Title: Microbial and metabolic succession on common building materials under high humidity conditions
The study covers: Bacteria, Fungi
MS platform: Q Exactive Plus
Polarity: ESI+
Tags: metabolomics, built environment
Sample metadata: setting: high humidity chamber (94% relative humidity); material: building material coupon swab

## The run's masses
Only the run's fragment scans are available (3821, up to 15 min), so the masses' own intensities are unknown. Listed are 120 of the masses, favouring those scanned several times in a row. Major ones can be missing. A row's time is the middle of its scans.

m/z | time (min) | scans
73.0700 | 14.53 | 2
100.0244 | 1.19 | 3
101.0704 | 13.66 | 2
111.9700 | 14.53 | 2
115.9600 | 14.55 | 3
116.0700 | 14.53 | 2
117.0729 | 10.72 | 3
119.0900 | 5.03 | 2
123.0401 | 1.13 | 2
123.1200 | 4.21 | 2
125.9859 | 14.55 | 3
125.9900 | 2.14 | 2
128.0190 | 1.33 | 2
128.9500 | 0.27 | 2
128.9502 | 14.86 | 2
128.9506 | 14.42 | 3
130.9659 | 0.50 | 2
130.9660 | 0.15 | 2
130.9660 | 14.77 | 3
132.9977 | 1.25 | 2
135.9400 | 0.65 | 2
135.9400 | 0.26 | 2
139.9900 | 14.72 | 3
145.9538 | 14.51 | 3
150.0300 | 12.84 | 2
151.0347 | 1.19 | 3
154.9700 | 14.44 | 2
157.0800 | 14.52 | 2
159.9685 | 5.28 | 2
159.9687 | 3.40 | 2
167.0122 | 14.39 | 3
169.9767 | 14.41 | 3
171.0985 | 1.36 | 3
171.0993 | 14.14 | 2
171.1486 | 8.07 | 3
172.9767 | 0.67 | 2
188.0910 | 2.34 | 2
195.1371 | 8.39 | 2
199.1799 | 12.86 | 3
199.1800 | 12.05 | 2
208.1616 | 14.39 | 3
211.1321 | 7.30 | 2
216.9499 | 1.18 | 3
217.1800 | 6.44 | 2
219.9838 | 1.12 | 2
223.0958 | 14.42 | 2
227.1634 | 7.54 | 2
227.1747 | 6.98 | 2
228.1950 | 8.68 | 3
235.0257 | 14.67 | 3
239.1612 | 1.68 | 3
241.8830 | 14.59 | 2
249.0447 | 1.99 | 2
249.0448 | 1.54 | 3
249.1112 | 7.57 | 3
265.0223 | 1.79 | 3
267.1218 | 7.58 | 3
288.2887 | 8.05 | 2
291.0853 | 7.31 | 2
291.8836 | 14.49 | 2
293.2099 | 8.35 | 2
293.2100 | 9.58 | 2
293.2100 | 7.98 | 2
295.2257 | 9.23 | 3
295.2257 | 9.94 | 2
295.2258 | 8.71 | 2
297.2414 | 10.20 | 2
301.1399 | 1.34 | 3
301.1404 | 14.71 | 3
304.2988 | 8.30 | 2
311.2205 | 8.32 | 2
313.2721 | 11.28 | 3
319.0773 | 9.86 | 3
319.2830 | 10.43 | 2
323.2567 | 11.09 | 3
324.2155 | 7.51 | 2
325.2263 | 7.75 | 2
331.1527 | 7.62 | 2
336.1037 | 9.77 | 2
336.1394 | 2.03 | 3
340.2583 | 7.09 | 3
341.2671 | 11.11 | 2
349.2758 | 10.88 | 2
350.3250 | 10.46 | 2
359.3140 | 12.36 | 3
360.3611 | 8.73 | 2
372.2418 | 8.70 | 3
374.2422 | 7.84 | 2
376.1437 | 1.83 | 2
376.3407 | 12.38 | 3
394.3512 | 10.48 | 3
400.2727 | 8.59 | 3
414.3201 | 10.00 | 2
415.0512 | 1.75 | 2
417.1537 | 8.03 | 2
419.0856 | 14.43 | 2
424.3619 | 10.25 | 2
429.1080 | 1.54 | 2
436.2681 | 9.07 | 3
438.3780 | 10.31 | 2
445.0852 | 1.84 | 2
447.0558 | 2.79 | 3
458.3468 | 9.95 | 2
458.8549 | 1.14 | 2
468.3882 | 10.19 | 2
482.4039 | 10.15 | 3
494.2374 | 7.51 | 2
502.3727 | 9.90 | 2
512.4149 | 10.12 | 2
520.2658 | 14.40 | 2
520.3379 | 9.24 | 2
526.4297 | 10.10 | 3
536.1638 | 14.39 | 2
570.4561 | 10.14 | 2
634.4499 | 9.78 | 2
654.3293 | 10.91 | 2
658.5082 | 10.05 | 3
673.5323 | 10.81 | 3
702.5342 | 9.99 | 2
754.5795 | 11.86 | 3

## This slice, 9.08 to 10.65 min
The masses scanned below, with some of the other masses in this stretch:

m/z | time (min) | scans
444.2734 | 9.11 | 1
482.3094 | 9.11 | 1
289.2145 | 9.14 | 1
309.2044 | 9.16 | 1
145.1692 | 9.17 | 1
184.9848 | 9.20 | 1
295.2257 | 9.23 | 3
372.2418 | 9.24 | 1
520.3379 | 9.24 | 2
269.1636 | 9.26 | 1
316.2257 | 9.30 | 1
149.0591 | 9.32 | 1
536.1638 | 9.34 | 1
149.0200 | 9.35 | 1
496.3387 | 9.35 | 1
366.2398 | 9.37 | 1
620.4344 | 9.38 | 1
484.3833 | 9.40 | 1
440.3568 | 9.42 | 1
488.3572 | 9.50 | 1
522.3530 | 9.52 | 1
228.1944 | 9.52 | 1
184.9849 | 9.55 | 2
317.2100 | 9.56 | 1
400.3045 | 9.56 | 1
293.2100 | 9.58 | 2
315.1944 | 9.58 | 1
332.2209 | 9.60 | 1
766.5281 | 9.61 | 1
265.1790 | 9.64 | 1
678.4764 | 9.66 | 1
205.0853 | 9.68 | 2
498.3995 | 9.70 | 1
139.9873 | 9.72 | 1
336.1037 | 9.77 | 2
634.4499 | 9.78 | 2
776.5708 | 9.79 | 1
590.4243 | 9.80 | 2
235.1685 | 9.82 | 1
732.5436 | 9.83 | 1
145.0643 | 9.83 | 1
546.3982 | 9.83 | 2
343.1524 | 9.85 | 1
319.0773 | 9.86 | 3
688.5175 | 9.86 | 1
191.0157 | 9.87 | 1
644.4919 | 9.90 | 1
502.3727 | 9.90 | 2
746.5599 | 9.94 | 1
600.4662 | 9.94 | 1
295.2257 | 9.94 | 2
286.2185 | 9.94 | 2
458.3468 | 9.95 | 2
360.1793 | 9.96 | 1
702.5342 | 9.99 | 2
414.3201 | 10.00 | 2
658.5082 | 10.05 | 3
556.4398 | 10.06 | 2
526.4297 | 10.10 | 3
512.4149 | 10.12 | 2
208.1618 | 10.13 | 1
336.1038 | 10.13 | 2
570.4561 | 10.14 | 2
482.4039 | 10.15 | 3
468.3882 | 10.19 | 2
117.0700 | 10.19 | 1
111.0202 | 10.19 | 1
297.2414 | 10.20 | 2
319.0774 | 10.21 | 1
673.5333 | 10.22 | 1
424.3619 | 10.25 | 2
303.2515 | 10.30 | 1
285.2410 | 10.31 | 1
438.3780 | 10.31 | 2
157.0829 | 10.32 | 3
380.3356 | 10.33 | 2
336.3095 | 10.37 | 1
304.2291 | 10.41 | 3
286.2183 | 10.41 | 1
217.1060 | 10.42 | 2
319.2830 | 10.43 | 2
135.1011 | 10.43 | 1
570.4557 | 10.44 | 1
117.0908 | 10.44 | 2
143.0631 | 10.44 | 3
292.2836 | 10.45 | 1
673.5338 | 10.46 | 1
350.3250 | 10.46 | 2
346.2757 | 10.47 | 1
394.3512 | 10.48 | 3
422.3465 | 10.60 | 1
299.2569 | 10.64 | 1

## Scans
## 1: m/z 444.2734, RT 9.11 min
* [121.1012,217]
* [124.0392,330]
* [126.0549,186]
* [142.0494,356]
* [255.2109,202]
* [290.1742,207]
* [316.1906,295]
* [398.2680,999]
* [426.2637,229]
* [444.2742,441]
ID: [M+H]+ of C26H37NO5; best candidate, uncertain: CC(C)C1=CC23CCC4C(C)(C(=O)O)CCCC4(C)C2CC1C1C(=O)N(CCO)C(=O)C13.
Peak assignments: 444.2742: C26H38NO5+ precursor; 426.2637: C26H36NO4+ loss of H2O; 398.2680: C25H36NO3+ loss of CH2O2; 316.1906: C19H26NO3+; 290.1742: C17H24NO3+; 255.2109: C19H27+; 142.0494: C6H8NO3+; 126.0549: C6H8NO2+; 124.0392: C6H6NO2+; 121.1012: C9H13+
Candidates for C26H37NO5 [M+H]+, with the chance of each: CC(C)C1=CC23CCC4C(C)(C(=O)O)CCCC4(C)C2CC1C1C(=O)N(CCO)C(=O)C13 (0.50); none of these (0.50)

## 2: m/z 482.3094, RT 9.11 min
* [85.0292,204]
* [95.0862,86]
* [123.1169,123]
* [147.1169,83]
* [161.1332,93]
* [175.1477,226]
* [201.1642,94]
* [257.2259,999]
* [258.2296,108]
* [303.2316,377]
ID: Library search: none. No formula scored well. Fragments with one fitting formula: 147.1169 C11H15+, 123.1169 C9H15+, 95.0862 C7H11+.

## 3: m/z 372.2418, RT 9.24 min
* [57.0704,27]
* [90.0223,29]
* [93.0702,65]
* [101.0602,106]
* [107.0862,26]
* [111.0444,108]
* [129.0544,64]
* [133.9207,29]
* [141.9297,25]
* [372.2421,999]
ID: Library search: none. No formula scored well. Fragments with one fitting formula: 129.0544 C6H9O3+, 111.0444 C6H7O2+, 101.0602 C5H9O2+, 93.0702 C7H9+, 57.0704 C4H9+.

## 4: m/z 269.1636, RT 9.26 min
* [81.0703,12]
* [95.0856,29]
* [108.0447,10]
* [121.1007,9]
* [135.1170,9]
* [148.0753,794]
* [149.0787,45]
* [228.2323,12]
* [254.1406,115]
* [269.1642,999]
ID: C17H20N2O, seen as [M+H]+; assigned to Michler`s ketone, CN(C)c1ccc(C(=O)c2ccc(N(C)C)cc2)cc1.
Peak assignments: 269.1642: C17H21N2O+ precursor; 254.1406: C16H18N2O+•; 148.0753: C9H10NO+
Candidates for C17H20N2O [M+H]+, with the chance of each: Michler`s ketone, CN(C)c1ccc(C(=O)c2ccc(N(C)C)cc2)cc1 (0.95); none of these (0.05)

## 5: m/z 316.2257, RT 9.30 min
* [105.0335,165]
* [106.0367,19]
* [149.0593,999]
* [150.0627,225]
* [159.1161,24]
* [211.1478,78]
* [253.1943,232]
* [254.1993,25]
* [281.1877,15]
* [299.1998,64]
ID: C20H30NO2+; most likely C20H26O2 as [M+NH4]+. No structure assigned.
Peak assignments: 299.1998: C20H27O2+ loss of NH3; 253.1943: C19H25+ loss of CH5NO2; 211.1478: C16H19+; 149.0593: C9H9O2+; 105.0335: C7H5O+
Candidates for C20H26O2 [M+NH4]+, with the chance of each: CC(C)c1ccc2c(c1)CC1OC(=O)C3(C)CCCC2(C)C13 (0.10); CC(C)c1ccc2c(c1)CCC1C3(C)CCCC21C(=O)OC3 (in silico) (0.06); none of these (0.84)

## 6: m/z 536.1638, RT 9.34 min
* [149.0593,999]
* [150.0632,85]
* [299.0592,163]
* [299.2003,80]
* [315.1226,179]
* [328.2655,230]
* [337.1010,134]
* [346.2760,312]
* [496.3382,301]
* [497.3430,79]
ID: Likely siloxane background ion. A better scan would help confirm this.

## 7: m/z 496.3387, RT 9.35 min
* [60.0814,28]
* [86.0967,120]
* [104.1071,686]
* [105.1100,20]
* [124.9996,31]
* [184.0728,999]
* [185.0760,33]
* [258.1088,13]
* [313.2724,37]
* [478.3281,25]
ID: Level 3: LPC 16:0 | C24H50NO7P | [M+H]+. Branching and the place of the chain on the backbone are not determined.
Peak assignments: 184.0728: C5H15NO4P+; 104.1071: C5H14NO+; 86.0967: C5H12N+

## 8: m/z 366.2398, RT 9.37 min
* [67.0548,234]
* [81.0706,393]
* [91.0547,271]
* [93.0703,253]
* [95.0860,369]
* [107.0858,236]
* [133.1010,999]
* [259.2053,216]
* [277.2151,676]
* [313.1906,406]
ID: Best ion formula, uncertain: C18H37ClNO4+.
Peak assignments: 133.1010: C10H13+; 107.0858: C8H11+; 95.0860: C7H11+; 93.0703: C7H9+; 91.0547: C7H7+; 81.0706: C6H9+; 67.0548: C5H7+

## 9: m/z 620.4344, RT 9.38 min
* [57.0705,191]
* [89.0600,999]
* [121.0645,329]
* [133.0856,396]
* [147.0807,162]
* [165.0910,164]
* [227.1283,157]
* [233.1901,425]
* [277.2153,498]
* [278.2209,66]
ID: Tentatively CCCCCCCCc1ccc(OCCOCCOCCOCCOCCOCCOCCOCCOCCO)cc1 or a related isomer (C32H58O10, [M+NH4]+).
Peak assignments: 277.2153: C18H29O2+; 233.1901: C16H25O+; 227.1283: C12H19O4+; 165.0910: C10H13O2+; 147.0807: C10H11O+; 133.0856: C6H13O3+; 121.0645: C8H9O+; 89.0600: C4H9O2+; 57.0705: C4H9+

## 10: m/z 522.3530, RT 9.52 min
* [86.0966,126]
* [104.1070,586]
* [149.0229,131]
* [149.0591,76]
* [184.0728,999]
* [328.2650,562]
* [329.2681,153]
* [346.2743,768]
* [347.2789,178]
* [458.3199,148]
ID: [M+H]+ of LPC 18:1, C26H52NO7P (rule-based lipid annotation). The chain is known only by its carbons and double bonds.
Peak assignments: 184.0728: C5H15NO4P+; 149.0591: C9H9O2+; 149.0229: C8H5O3+; 104.1070: C5H14NO+; 86.0966: C5H12N+

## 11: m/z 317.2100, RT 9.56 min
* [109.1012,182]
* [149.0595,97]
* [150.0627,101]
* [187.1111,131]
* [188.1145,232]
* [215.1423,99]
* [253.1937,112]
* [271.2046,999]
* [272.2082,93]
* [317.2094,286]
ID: Composition C20H29O3+; not identified further.
Peak assignments: 317.2094: C20H29O3+ precursor; 271.2046: C19H27O+ loss of CH2O2; 253.1937: C19H25+ loss of CH2O2 + H2O; 215.1423: C15H19O+; 187.1111: C13H15O+; 149.0595: C9H9O2+; 109.1012: C8H13+

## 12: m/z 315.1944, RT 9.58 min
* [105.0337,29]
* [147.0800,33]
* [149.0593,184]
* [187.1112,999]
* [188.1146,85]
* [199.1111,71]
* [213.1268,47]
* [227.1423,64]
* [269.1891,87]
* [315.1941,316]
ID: Neutral formula C20H26O3 ([M+H]+); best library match 1,4a-dimethyl-9-oxo-7-propan-2-yl-3,4,10,10a-tetrahydro-2H-phenanthrene-1-carboxylic acid, SMILES CC(C)c1ccc2c(c1)C(=O)CC1C(C)(C(=O)O)CCCC21C.
Peak assignments: 315.1941: C20H27O3+ precursor; 269.1891: C19H25O+ loss of CH2O2; 227.1423: C16H19O+ loss of C4H8O2; 213.1268: C15H17O+; 199.1111: C14H15O+; 187.1112: C13H15O+; 147.0800: C10H11O+

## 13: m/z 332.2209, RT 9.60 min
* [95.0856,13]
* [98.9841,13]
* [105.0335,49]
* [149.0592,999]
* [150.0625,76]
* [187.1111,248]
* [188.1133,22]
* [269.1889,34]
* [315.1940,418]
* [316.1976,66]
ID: Appears at about the same time as scan 12, and together they fit one molecule, C20H26O3, as [M+H]+ there and [M+NH4]+ here. So this ion is probably C20H30NO3+.
Peak assignments: 315.1940: C20H27O3+ loss of NH3; 187.1111: C13H15O+; 149.0592: C9H9O2+; 105.0335: C7H5O+

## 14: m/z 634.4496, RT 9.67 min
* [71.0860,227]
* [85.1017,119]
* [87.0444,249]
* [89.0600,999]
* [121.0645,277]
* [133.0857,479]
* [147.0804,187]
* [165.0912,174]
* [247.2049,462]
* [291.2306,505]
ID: C33H60O10, [M+NH4]+: Nonoxynol-9 or an isomer (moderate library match). CCCCCCCCCc1ccc(OCCOCCOCCOCCOCCOCCOCCOCCOCCO)cc1.
Peak assignments: 291.2306: C19H31O2+; 247.2049: C17H27O+; 165.0912: C10H13O2+; 147.0804: C10H11O+; 133.0857: C6H13O3+; 121.0645: C8H9O+; 89.0600: C4H9O2+; 87.0444: C4H7O2+; 85.1017: C6H13+; 71.0860: C5H11+

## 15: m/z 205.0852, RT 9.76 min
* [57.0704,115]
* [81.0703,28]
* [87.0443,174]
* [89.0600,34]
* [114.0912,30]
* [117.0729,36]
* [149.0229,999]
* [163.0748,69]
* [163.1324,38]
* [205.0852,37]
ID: Composition C12H13O3+; not identified further.
Peak assignments: 205.0852: C12H13O3+ precursor; 163.0748: C10H11O2+ loss of C2H2O; 149.0229: C8H5O3+ loss of C4H8; 87.0443: C4H7O2+; 57.0704: C4H9+

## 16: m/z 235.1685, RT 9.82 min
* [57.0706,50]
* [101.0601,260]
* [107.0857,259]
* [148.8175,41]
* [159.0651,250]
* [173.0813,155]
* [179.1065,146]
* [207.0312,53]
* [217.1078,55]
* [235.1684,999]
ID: C15H23O2+; most likely C15H22O2 as [M+H]+. No structure assigned.
Peak assignments: 235.1684: C15H23O2+ precursor; 179.1065: C11H15O2+ loss of C4H8; 107.0857: C8H11+; 101.0601: C5H9O2+; 57.0706: C4H9+
Candidates for C15H22O2 [M+H]+, with the chance of each: 3,5-Ditert-butyl-4-hydroxybenzaldehyde, CC(C)(C)c1cc(C=O)cc(C(C)(C)C)c1O (0.31); 3,5-Di-tert-butylsalicylaldehyde, CC(C)(C)c1cc(C=O)c(O)c(C(C)(C)C)c1 (0.07); none of these (0.62)

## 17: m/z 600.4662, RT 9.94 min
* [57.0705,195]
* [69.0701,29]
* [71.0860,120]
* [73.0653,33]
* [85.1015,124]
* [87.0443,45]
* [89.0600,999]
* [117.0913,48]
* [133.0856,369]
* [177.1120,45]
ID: C30H62O10, seen as [M+NH4]+. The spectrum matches Polidocanol, CCCCCCCCCCCCOCCOCCOCCOCCOCCOCCOCCOCCOCCO (MSI level 2). Chain isomers are possible.
Peak assignments: 177.1120: C8H17O4+; 133.0856: C6H13O3+; 117.0913: C6H13O2+; 89.0600: C4H9O2+; 85.1015: C6H13+; 73.0653: C4H9O+; 71.0860: C5H11+; 57.0705: C4H9+

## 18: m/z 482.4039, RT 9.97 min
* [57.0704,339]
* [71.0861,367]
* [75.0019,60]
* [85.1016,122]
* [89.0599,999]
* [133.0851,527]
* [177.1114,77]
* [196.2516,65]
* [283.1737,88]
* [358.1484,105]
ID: C25H56NO7+; most likely C25H52O7 as [M+NH4]+. No structure assigned.
Peak assignments: 283.1737: C12H27O7+; 85.1016: C6H13+; 71.0861: C5H11+; 57.0704: C4H9+

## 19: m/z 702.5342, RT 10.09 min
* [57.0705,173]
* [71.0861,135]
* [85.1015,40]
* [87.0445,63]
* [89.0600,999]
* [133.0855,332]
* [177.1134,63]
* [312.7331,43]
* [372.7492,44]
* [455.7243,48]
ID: C35H76NO12+; most likely C35H72O12 as [M+NH4]+. No structure assigned.
Peak assignments: 133.0855: C6H13O3+; 89.0600: C4H9O2+; 87.0445: C4H7O2+; 71.0861: C5H11+; 57.0705: C4H9+

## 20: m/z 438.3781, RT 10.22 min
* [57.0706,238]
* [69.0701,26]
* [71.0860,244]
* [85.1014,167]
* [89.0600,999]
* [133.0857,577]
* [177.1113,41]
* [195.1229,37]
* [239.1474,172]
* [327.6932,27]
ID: C23H52NO6+; most likely C23H48O6 as [M+NH4]+. No structure assigned. Likely class: Organooxygen compounds.
Peak assignments: 85.1014: C6H13+; 71.0860: C5H11+; 57.0706: C4H9+

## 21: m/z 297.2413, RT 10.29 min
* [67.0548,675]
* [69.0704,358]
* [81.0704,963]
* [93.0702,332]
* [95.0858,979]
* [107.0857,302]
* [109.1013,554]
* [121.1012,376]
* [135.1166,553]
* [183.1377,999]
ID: Composition C18H33O3+; not identified further.
Peak assignments: 183.1377: C11H19O2+; 135.1166: C10H15+; 121.1012: C9H13+; 109.1013: C8H13+; 107.0857: C8H11+; 95.0858: C7H11+; 93.0702: C7H9+; 81.0704: C6H9+; 69.0704: C5H9+; 67.0548: C5H7+

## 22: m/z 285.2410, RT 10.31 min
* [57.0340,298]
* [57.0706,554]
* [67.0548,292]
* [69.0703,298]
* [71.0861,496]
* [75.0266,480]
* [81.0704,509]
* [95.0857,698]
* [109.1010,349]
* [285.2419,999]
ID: Composition C17H33O3+; not identified further. Likely class: Glycerolipids.
Peak assignments: 285.2419: C17H33O3+ precursor; 109.1010: C8H13+; 95.0857: C7H11+; 81.0704: C6H9+; 71.0861: C5H11+; 69.0703: C5H9+; 67.0548: C5H7+; 57.0706: C4H9+; 57.0340: C3H5O+

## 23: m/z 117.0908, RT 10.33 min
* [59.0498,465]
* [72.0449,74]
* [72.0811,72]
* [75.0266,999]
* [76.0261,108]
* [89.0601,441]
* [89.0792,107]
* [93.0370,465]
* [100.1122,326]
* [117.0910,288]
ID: Composition C6H13O2+; not identified further. Possibly formed in the source. Much of the strong signal is not assigned to this ion.

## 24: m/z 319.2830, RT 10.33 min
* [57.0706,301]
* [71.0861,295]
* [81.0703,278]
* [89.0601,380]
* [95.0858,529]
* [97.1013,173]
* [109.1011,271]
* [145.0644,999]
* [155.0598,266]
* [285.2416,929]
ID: C18H39O4+; most likely C18H38O4 as [M+H]+. No structure assigned.
Peak assignments: 285.2416: C17H33O3+; 109.1011: C8H13+; 97.1013: C7H13+; 95.0858: C7H11+; 81.0703: C6H9+; 71.0861: C5H11+; 57.0706: C4H9+

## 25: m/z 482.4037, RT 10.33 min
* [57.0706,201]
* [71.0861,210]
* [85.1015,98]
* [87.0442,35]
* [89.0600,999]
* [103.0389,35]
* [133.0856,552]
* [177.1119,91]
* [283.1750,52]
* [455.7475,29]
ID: C25H56NO7+; most likely C25H52O7 as [M+NH4]+. No structure assigned.
Peak assignments: 283.1750: C12H27O7+; 85.1015: C6H13+; 71.0861: C5H11+; 57.0706: C4H9+

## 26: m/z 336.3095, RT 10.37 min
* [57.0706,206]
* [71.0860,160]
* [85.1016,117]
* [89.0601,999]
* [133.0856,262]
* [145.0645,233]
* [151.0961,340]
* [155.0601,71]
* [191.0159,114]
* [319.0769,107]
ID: Appears at about the same time as scan 24, and the two masses fit one molecule, C18H38O4, as [M+H]+ there and [M+NH4]+ here. Likely Triethylene Glycol Monododecyl Ether, CCCCCCCCCCCCOCCOCCOCCO or a close isomer (C18H38O4, [M+NH4]+).
Peak assignments: 151.0961: C6H15O4+; 85.1016: C6H13+; 71.0860: C5H11+; 57.0706: C4H9+

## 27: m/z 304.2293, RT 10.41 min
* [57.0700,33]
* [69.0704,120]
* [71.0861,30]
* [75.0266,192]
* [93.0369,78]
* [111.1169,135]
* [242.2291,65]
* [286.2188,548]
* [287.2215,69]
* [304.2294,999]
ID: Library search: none. Candidate ion formulas, none certain: C16H34NO2S+ 0.57. The first would be C16H33NO2S as [M+H]+. If C16H34NO2S+: assigned ions: 286.2188 C16H32NOS+, 111.1169 C8H15+, 93.0369 C3H9OS+, 75.0266 C3H7S+, 71.0861 C5H11+, 69.0704 C5H9+, 57.0700 C4H9+. Mass differences fit H2O to 286.2188.

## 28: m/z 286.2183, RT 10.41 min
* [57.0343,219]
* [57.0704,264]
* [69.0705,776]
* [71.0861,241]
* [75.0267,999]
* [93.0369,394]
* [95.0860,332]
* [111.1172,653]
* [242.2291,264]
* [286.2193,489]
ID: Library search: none. Candidate ion formulas, none certain: C16H32NOS+ 0.77. The first would be C16H31NOS as [M+H]+. If C16H32NOS+: fragments: 111.1172 C8H15+, 95.0860 C7H11+, 93.0369 C3H9OS+, 75.0267 C3H7S+, 71.0861 C5H11+, 69.0705 C5H9+, 57.0704 C4H9+, 57.0343 C3H5O+.

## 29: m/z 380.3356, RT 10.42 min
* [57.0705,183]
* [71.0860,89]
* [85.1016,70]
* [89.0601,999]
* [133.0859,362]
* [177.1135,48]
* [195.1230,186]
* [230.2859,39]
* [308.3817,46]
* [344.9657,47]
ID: Likely 3,6,9,12-Tetraoxatetracosan-1-ol, CCCCCCCCCCCCOCCOCCOCCOCCO or a close isomer (C20H42O5, [M+NH4]+).
Peak assignments: 195.1230: C8H19O5+; 85.1016: C6H13+; 71.0860: C5H11+; 57.0705: C4H9+

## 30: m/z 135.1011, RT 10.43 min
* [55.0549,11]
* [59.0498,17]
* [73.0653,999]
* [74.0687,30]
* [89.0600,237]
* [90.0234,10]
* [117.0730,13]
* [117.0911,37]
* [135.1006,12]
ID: [M+H]+ of C6H14O3, probably 2-(2-Ethoxyethoxy)ethanol, CCOCCOCCO.
Peak assignments: 135.1006: C6H15O3+ precursor; 89.0600: C4H9O2+ loss of C2H6O; 73.0653: C4H9O+ loss of C2H6O2
Candidates for C6H14O3 [M+H]+, with the chance of each: 2-(2-Ethoxyethoxy)ethanol, CCOCCOCCO (0.80); none of these (0.20)

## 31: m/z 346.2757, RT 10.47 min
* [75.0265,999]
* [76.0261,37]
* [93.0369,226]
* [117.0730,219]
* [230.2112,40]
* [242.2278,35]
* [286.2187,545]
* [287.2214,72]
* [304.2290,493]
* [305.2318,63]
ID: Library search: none. Candidate ion formulas, none certain: C19H40NO2S+ 0.19. Mass differences fit C3H6 to 304.2290.

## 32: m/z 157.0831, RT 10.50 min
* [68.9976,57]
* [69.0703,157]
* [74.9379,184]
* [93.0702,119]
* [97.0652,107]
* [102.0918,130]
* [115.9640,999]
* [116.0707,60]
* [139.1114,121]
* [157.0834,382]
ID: Composition C6H14NaO3+; not identified further. Another ion of the same compound would help confirm this. Much of the strong signal is not assigned to this ion.

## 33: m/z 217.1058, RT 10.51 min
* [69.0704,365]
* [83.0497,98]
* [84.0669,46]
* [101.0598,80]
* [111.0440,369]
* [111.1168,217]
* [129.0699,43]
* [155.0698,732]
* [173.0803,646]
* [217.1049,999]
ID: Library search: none. Candidate ion formulas, none certain: C10H17O5+ 0.78. The first would be C10H16O5 as [M+H]+. If C10H17O5+: peaks explained: 173.0803 C8H13O4+, 155.0698 C8H11O3+, 111.1168 C8H15+, 111.0440 C6H7O2+, 101.0598 C5H9O2+, 83.0497 C5H7O+, 69.0704 C5H9+.

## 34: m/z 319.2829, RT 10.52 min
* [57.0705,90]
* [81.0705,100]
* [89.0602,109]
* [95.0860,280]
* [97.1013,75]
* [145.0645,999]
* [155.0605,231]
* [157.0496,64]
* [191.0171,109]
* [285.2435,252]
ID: Appears at about the same time as scan 26, and the two masses fit one molecule, C18H38O4, as [M+NH4]+ there and [M+H]+ here. That would make the ion C18H39O4+.

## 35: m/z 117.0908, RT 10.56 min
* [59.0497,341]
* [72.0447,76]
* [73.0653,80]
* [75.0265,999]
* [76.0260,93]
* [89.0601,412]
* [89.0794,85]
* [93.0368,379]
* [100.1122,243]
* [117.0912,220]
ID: Composition C6H13O2+; not identified further. A better scan would help confirm this. Much of the strong signal is not assigned to this ion.

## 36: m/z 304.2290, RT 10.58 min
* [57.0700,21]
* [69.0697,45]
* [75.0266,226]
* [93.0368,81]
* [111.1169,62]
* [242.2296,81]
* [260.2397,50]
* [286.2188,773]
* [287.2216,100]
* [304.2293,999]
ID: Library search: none. Candidate ion formulas, none certain: C16H34NO2S+ 0.48. Mass differences fit H2O to 286.2188. Fragments with one fitting formula: 111.1169 C8H15+, 69.0697 C5H9+.

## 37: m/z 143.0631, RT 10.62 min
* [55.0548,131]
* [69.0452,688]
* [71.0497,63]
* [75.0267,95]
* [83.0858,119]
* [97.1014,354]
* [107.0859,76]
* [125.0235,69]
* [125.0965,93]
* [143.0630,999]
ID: C6H11N2S+; most likely C6H10N2S as [M+H]+. No structure assigned. A better scan would help confirm this.
Peak assignments: 143.0630: C6H11N2S+ precursor; 83.0858: C6H11+ loss of N2S; 75.0267: C3H7S+ loss of C3H4N2; 69.0452: C3H5N2+ loss of C3H6S; 55.0548: C4H7+ loss of C2H4N2S
Candidates for C6H10N2S [M+H]+, with the chance of each: 3-imidazol-1-ylpropane-1-thiol, SCCCn1ccnc1 (0.34); none of these (0.66)

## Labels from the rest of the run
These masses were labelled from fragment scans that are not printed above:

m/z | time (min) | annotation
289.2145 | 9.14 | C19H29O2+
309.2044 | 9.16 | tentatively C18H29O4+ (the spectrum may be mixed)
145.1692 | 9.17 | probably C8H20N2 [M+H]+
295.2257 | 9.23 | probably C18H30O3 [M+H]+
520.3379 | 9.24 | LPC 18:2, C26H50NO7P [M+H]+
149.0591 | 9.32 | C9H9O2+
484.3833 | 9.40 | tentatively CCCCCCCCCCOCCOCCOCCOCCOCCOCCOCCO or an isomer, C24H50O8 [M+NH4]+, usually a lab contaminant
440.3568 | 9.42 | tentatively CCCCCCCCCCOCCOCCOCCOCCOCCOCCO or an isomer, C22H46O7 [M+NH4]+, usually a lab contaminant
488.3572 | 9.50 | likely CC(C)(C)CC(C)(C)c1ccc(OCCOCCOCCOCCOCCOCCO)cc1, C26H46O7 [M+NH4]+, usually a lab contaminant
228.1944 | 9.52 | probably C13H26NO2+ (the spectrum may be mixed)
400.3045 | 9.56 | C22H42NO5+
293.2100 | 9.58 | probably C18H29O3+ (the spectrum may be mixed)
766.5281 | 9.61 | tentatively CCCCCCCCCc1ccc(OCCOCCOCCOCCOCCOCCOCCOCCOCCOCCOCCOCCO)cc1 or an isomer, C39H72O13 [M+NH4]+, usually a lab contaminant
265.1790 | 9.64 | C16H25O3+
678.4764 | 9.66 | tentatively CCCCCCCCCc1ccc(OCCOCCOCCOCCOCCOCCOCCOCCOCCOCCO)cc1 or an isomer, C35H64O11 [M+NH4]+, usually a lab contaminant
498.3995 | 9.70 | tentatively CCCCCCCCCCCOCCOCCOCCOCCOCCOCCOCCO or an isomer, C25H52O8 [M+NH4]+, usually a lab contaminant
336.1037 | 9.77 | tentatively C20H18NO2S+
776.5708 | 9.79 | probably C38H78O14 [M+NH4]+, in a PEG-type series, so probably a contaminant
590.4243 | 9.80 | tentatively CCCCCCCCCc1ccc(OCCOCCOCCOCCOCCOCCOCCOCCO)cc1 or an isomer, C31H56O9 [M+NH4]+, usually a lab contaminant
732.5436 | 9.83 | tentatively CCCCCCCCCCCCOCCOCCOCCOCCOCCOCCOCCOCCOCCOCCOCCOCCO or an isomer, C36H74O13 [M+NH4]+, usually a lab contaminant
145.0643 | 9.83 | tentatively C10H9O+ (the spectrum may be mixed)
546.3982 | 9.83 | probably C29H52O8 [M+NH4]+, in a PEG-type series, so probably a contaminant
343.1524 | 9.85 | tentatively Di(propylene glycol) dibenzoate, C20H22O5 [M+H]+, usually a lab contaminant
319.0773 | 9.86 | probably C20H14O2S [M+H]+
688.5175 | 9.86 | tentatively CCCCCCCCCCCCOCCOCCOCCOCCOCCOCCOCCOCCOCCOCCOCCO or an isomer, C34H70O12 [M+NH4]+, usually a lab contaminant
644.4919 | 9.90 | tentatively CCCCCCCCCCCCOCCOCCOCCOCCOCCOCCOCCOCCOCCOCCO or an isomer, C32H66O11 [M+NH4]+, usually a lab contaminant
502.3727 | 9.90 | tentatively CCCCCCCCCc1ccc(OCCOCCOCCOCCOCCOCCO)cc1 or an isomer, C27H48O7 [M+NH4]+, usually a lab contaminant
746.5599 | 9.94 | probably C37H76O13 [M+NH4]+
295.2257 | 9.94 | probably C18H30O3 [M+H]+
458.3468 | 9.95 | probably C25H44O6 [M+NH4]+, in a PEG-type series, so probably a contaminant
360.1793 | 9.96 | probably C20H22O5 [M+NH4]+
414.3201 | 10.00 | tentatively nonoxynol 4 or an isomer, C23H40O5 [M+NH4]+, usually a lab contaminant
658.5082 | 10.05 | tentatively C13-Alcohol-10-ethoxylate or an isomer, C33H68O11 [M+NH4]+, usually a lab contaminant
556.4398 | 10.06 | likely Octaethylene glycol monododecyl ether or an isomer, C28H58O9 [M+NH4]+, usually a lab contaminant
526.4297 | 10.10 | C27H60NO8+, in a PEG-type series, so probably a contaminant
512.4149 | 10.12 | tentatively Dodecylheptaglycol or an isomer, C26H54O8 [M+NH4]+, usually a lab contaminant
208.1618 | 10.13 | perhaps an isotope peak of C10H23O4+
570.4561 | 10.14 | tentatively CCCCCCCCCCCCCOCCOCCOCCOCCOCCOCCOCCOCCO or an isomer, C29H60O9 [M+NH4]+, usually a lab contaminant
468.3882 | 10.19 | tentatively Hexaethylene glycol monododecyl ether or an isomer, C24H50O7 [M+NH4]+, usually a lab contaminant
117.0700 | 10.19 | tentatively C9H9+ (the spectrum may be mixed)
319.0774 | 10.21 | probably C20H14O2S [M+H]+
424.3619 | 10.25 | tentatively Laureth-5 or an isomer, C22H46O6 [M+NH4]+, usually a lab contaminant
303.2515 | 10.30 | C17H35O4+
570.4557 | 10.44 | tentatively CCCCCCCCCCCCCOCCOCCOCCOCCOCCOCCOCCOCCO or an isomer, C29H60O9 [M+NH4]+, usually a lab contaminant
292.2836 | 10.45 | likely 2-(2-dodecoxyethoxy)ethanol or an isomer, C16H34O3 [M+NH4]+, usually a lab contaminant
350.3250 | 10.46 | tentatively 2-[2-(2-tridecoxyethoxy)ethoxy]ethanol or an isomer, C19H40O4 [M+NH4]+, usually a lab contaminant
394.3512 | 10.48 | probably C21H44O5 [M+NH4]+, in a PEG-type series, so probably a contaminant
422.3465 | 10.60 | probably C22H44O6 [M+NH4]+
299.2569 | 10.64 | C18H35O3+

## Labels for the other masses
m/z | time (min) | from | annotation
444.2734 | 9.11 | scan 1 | tentatively CC(C)C1=CC23CCC4C(C)(C(=O)O)CCCC4(C)C2CC1C1C(=O)N(CCO)C(=O)C13, C26H37NO5 [M+H]+
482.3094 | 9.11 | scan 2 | unknown
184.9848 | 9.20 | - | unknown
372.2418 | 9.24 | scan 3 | unknown
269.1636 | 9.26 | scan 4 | Michler`s ketone, C17H20N2O [M+H]+, usually a lab contaminant
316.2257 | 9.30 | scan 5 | probably C20H26O2 [M+NH4]+
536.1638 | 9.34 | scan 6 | probably a siloxane background ion
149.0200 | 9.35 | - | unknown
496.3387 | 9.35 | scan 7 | LPC 16:0, C24H50NO7P [M+H]+
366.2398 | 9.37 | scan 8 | tentatively C18H37ClNO4+
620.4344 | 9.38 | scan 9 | tentatively CCCCCCCCc1ccc(OCCOCCOCCOCCOCCOCCOCCOCCOCCO)cc1 or an isomer, C32H58O10 [M+NH4]+, usually a lab contaminant
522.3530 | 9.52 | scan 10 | LPC 18:1, C26H52NO7P [M+H]+
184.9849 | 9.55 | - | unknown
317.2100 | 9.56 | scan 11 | C20H29O3+
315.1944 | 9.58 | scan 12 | putatively 1,4a-dimethyl-9-oxo-7-propan-2-yl-3,4,10,10a-tetrahydro-2H-phenanthrene-1-carboxylic acid, C20H26O3 [M+H]+
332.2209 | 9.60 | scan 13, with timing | probably [M+NH4]+ of the molecule that gives 315.1944 (C20H26O3)
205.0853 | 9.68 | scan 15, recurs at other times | C12H13O3+ (perhaps background, or a peak's tail)
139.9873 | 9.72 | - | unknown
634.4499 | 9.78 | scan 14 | tentatively Nonoxynol-9 or an isomer, C33H60O10 [M+NH4]+, usually a lab contaminant
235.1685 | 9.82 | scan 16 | probably C15H22O2 [M+H]+
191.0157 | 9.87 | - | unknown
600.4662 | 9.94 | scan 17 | putatively Polidocanol or an isomer, C30H62O10 [M+NH4]+, usually a lab contaminant
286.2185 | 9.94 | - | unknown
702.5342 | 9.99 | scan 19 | probably C35H72O12 [M+NH4]+
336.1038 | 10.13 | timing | probably [M+NH4]+ of the molecule that gives 319.0774 (C20H14O2S)
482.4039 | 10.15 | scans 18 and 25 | probably C25H52O7 [M+NH4]+, in a PEG-type series, so probably a contaminant
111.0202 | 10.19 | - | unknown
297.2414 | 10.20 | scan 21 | C18H33O3+
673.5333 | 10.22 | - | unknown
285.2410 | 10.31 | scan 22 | C17H33O3+
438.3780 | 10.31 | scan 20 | probably C23H48O6 [M+NH4]+, in a PEG-type series, so probably a contaminant
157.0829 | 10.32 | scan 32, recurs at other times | probably C6H14NaO3+ (the spectrum may be mixed) (perhaps background, or a peak's tail)
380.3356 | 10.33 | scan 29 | likely 3,6,9,12-Tetraoxatetracosan-1-ol or an isomer, C20H42O5 [M+NH4]+, usually a lab contaminant
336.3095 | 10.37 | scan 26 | likely Triethylene Glycol Monododecyl Ether or an isomer, C18H38O4 [M+NH4]+, usually a lab contaminant
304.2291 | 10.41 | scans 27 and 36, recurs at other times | unknown (perhaps background, or a peak's tail)
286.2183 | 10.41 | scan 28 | unknown
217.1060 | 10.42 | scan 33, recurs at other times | unknown (perhaps background, or a peak's tail)
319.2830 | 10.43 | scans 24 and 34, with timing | probably [M+H]+ of the molecule that gives 336.3095 (likely Triethylene Glycol Monododecyl Ether or an isomer), usually a lab contaminant
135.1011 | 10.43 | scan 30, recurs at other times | likely 2-(2-Ethoxyethoxy)ethanol, C6H14O3 [M+H]+, usually a lab contaminant (perhaps background, or a peak's tail)
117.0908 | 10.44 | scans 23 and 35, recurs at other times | probably C6H13O2+ (the spectrum may be mixed) (perhaps background, or a peak's tail)
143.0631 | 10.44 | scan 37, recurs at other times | probably C6H10N2S [M+H]+ (perhaps background, or a peak's tail)
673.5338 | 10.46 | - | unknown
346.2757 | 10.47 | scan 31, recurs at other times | unknown (perhaps background, or a peak's tail)

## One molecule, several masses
- At 9.58 min, 2 masses probably come from one molecule, putatively 1,4a-dimethyl-9-oxo-7-propan-2-yl-3,4,10,10a-tetrahydro-2H-phenanthrene-1-carboxylic acid (C20H26O3): 315.1944 [M+H]+ and 332.2209 [M+NH4]+.
- At 10.21 min, 2 masses probably come from one molecule, C20H14O2S: 319.0774 [M+H]+ and 336.1038 [M+NH4]+.
- At 10.37 min, 2 masses probably come from one molecule, likely Triethylene Glycol Monododecyl Ether or an isomer (C18H38O4), usually a lab contaminant: 336.3095 [M+NH4]+ and 319.2830 [M+H]+.